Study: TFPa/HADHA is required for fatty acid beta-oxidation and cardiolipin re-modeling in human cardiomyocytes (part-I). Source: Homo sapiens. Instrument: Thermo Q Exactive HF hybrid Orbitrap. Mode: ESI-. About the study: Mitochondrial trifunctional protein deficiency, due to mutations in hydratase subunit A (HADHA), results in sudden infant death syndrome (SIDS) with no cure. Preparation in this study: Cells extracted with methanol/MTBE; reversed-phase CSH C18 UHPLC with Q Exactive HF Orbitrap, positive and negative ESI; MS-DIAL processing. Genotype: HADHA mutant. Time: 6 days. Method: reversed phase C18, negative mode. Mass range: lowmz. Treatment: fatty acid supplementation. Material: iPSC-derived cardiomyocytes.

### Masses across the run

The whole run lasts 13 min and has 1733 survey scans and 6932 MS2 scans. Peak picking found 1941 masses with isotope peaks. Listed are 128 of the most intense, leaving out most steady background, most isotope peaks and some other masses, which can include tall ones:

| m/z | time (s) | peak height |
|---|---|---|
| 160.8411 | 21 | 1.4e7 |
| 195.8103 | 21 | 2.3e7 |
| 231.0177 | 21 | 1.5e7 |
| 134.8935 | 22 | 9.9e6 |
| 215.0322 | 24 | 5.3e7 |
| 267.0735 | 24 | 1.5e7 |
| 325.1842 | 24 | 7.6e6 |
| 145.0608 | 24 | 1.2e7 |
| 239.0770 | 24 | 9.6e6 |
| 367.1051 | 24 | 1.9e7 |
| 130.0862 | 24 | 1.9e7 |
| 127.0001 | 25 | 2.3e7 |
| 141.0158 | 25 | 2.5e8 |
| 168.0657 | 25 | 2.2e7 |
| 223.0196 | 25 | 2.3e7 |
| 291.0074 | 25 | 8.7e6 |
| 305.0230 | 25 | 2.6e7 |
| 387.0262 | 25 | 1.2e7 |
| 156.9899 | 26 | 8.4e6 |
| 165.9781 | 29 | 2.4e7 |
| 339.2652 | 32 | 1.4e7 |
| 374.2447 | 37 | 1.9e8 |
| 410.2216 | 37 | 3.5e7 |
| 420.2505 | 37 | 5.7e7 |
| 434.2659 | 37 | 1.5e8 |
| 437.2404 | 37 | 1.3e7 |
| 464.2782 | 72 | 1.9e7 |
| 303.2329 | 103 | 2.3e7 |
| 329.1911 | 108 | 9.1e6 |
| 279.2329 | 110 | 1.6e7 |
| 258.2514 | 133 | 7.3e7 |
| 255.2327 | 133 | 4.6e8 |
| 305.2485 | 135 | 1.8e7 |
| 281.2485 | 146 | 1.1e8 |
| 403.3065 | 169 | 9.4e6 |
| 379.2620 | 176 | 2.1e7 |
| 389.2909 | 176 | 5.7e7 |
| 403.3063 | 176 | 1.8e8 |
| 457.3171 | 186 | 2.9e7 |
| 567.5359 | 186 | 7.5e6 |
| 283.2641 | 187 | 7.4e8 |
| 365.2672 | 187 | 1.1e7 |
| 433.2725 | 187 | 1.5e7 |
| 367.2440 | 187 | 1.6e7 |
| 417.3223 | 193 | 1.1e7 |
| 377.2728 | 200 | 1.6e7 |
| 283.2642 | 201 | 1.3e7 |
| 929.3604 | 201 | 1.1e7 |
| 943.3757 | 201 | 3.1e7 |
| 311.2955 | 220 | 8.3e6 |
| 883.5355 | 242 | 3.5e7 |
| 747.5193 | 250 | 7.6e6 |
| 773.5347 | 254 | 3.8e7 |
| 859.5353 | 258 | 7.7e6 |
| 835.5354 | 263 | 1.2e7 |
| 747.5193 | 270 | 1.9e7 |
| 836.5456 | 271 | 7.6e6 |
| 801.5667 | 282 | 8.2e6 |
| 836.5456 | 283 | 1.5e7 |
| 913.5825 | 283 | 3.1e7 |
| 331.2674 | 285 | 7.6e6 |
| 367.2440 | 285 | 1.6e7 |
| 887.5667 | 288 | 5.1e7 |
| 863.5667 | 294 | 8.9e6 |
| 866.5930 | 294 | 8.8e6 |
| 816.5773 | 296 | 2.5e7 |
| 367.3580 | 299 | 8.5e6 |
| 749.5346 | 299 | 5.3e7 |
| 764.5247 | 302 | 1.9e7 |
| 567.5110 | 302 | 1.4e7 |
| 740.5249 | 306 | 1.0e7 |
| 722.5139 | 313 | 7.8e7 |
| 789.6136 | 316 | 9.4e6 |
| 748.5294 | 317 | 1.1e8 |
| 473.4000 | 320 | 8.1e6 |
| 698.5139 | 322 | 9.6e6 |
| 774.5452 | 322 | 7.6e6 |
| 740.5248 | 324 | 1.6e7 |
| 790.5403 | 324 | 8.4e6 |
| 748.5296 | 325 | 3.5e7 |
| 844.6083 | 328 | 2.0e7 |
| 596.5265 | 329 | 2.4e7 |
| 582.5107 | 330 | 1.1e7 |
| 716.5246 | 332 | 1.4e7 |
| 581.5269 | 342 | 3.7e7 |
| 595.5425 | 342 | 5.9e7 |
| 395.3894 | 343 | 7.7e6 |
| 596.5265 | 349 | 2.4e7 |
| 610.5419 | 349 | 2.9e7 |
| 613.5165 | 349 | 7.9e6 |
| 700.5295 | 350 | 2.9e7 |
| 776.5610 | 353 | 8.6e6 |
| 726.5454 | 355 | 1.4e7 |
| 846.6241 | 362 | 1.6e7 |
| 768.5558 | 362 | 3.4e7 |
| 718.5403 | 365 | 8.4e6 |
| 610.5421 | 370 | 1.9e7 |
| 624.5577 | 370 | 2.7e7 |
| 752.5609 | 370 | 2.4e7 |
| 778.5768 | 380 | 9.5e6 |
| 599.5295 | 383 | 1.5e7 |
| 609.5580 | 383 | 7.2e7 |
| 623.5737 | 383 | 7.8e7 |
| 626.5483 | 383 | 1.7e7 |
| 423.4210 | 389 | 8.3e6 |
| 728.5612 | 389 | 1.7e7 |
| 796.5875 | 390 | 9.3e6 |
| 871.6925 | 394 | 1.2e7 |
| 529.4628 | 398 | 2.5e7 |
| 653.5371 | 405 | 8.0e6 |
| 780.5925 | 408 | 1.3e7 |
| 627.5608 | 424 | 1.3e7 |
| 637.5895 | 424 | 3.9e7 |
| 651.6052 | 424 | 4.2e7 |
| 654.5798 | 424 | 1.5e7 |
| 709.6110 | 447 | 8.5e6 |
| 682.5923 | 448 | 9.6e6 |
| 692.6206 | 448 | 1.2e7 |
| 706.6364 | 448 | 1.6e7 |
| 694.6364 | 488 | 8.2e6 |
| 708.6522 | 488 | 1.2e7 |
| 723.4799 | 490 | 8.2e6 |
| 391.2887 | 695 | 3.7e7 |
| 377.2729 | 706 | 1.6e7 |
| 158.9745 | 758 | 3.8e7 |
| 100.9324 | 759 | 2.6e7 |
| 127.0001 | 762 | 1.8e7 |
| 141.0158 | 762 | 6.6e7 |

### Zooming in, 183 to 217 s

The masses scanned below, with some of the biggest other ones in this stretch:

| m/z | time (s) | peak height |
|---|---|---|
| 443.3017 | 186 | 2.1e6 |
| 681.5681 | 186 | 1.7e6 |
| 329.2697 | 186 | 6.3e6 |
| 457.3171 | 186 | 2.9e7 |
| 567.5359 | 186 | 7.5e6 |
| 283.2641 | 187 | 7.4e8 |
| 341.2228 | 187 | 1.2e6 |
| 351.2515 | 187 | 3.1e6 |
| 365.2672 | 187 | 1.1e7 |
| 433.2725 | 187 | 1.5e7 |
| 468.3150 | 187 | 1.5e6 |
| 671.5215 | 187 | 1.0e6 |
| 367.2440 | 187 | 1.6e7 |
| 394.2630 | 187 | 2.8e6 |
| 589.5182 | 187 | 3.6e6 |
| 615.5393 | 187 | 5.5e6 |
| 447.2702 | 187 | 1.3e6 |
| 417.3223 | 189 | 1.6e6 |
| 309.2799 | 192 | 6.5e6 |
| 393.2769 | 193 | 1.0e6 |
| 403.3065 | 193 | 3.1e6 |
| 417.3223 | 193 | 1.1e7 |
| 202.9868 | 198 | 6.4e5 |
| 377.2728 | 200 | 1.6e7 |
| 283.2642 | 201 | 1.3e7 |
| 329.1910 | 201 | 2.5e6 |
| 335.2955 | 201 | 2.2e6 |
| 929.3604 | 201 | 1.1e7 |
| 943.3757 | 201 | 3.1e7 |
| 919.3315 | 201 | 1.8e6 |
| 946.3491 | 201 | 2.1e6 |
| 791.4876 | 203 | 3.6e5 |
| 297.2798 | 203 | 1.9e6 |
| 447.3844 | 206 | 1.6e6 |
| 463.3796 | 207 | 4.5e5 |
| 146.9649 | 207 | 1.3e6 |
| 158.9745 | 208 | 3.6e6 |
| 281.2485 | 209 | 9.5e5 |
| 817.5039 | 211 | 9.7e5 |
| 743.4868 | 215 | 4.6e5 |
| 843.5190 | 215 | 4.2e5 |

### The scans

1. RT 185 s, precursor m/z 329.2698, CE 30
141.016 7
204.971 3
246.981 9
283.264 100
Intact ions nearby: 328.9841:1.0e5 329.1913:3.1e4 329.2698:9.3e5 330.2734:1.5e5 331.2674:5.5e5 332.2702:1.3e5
Ion formula C19H37O4-; adduct and structure open. (p = 0.95). Class: Fatty Acyls.
Annotated peaks: 283.264 C18H35O2- loss of CH2O2

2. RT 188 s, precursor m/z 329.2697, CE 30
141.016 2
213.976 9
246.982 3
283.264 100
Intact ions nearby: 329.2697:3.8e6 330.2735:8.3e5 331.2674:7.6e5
Ion formula C19H37O4-; adduct and structure open. (p = 0.95). Class: Fatty Acyls.
Annotated peaks: 283.264 C18H35O2- loss of CH2O2

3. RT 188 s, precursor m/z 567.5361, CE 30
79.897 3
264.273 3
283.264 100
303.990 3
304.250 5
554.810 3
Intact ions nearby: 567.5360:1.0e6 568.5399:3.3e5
Appears at about the same time as scan 1, and the two masses fit one molecule, C18H36O2, as [M+HCOO]- there and [2M-H]- here. That would make the ion C36H71O4-.
Annotated peaks: 283.264 C18H35O2-

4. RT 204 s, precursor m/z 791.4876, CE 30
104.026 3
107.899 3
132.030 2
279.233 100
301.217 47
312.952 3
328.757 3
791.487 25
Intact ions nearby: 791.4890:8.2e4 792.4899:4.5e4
Tentative composition C44H72O10P-.
Annotated peaks: 791.487 C44H72O10P- (precursor); 301.217 C20H29O2-; 279.233 C18H31O2-

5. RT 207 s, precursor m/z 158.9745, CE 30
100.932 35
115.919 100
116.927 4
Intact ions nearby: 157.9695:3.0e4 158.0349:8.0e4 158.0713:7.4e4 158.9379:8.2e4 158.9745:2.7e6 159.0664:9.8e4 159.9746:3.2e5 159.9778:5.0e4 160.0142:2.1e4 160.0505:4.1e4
Likely inorganic or metal-containing ion. (p = 0.80)

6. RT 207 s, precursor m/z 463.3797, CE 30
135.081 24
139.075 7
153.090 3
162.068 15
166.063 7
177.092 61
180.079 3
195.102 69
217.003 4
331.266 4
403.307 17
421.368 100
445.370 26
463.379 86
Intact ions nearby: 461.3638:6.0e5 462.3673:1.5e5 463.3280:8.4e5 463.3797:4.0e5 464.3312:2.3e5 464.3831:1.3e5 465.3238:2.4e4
Likely formula C29H52O4 ([M-H]-, ion C29H51O4-). (p = 0.95).
Annotated peaks: 463.379 C29H51O4- (precursor); 421.368 C27H49O3- loss of C2H2O; 195.102 C11H15O3-; 177.092 C11H13O2-; 162.068 C10H10O2-•; 135.081 C9H11O-

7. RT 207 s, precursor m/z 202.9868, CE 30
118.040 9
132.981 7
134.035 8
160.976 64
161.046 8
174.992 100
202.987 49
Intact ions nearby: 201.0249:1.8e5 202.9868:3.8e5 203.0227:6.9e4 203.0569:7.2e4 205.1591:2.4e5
Neutral losses: CO to 174.992, C2H2O to 160.976. Formula candidates: C6H4ClN2O4-, score 0.30.

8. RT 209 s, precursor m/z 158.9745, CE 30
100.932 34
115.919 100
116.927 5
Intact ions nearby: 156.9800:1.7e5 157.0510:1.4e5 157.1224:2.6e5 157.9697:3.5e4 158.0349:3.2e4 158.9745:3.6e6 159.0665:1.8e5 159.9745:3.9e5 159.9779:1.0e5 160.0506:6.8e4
Likely inorganic or metal-containing ion. (p = 0.80)

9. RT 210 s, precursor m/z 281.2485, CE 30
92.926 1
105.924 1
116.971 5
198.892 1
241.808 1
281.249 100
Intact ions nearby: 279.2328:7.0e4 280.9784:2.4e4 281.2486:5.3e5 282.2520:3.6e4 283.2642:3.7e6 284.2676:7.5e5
Likely inorganic or metal-containing ion. A better scan would help confirm this. (p = 0.78)

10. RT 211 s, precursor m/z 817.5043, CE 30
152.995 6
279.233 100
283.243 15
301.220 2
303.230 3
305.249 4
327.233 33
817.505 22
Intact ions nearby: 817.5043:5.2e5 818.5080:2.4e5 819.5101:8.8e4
The fragments point to phosphatidylglycerol (or its isomer BMP): PG 18:2_22:6, C46H75O10P, [M-H]-. Chain lengths come from the fragments; sn-positions and double-bond positions are open.
Annotated peaks: 817.505 C46H74O10P- (precursor); 327.233 C22H31O2-; 305.249 C20H33O2-; 283.243 C21H31-; 279.233 C18H31O2-; 152.995 C3H6O5P-

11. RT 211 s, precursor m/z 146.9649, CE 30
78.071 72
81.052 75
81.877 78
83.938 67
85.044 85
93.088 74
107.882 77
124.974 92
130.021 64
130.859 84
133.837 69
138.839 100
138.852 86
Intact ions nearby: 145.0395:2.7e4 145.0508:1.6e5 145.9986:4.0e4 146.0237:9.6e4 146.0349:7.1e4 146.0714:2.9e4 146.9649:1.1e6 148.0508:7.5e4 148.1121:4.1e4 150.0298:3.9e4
Likely inorganic or metal-containing ion. (p = 0.65)

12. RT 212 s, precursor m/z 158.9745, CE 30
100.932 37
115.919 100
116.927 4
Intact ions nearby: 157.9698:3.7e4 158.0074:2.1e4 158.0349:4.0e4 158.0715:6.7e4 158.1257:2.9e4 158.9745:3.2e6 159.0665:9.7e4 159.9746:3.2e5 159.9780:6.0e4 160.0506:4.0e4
Likely inorganic or metal-containing ion. (p = 0.80)

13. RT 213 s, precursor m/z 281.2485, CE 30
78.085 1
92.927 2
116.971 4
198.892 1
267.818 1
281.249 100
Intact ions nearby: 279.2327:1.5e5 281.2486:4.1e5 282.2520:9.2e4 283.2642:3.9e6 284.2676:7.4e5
Likely inorganic or metal-containing ion. A better scan would help confirm this. (p = 0.78)

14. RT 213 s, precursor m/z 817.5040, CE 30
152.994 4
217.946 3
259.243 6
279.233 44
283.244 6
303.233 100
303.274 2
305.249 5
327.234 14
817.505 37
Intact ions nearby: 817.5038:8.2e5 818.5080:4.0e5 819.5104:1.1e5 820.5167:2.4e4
PG 20:4_20:4, C46H75O10P, [M-H]-; phosphatidylglycerol (or its isomer BMP) by its class-specific fragments. Chain lengths come from the fragments; sn-positions and double-bond positions are open.
Annotated peaks: 817.505 C46H74O10P- (precursor); 327.234 C22H31O2-; 305.249 C20H33O2-; 303.233 C20H31O2-; 283.244 C21H31-; 279.233 C18H31O2-; 259.243 C19H31-

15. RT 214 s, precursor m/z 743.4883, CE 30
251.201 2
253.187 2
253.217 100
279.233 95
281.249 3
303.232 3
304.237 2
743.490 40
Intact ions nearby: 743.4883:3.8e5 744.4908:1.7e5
Lipid: PG 16:1_18:2 (C40H73O10P, [M-H]-).
Annotated peaks: 743.490 C40H72O10P- (precursor); 279.233 C18H31O2-; 253.217 C16H29O2-

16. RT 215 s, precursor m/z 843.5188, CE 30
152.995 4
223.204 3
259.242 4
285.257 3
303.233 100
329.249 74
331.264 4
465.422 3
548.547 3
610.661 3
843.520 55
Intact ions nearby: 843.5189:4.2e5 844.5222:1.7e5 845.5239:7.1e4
[M-H]- of PG 20:4_22:5, C48H77O10P (rule-based lipid annotation). Double-bond positions are not determined.
Annotated peaks: 843.520 C48H76O10P- (precursor); 329.249 C22H33O2-; 303.233 C20H31O2-

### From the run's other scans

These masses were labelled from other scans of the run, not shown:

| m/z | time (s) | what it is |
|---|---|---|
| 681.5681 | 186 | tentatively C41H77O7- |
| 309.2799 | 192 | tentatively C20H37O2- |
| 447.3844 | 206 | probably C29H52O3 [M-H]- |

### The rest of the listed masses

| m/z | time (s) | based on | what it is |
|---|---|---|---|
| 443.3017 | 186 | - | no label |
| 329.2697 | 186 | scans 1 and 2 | C19H37O4-, which with 351.2515, 365.2672, 567.5359 and 589.5182 fits [M+HCOO]- of C18H36O2 |
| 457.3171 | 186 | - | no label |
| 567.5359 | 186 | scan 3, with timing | probably [2M-H]- of the molecule that gives 329.2697 (C18H36O2) |
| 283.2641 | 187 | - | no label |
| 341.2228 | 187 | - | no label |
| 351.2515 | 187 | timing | probably [M-H+HCOONa]- of the molecule that gives 329.2697 (C18H36O2) |
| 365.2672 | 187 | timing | probably [M-H+CH3COONa]- of the molecule that gives 329.2697 (C18H36O2) |
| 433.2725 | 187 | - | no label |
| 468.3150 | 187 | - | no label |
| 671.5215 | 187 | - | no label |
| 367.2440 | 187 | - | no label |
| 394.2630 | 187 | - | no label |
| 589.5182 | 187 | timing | probably [2M+Na-2H]- of the molecule that gives 329.2697 (C18H36O2) |
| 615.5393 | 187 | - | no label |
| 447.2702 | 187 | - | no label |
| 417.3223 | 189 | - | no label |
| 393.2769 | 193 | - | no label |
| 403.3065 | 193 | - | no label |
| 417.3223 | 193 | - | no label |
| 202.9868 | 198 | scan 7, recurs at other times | no label (perhaps background, or a peak's tail) |
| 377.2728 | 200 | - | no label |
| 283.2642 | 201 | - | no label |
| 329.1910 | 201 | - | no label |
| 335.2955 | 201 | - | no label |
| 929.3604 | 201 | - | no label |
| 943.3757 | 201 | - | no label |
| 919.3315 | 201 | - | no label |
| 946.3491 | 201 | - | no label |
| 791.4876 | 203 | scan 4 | tentatively C44H72O10P- |
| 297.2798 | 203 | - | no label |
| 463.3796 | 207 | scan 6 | probably C29H52O4 [M-H]- |
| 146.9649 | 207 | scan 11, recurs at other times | probably an inorganic or metal-containing ion (perhaps background, or a peak's tail) |
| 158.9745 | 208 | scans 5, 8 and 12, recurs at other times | probably an inorganic or metal-containing ion (perhaps background, or a peak's tail) |
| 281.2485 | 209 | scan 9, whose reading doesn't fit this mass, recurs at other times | no label (perhaps background, or a peak's tail) |
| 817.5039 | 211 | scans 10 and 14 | PG 18:2_22:6 or its isomer BMP, C46H75O10P [M-H]- |
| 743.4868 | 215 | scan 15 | PG 16:1_18:2 or its isomer BMP, C40H73O10P [M-H]- |
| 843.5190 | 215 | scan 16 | PG 20:4_22:5 or its isomer BMP, C48H77O10P [M-H]- |

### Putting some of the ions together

- At 186 s, 5 masses probably come from one molecule, C18H36O2: 329.2697 [M+HCOO]-, 351.2515 [M-H+HCOONa]-, 365.2672 [M-H+CH3COONa]-, 567.5359 [2M-H]- and 589.5182 [2M+Na-2H]-.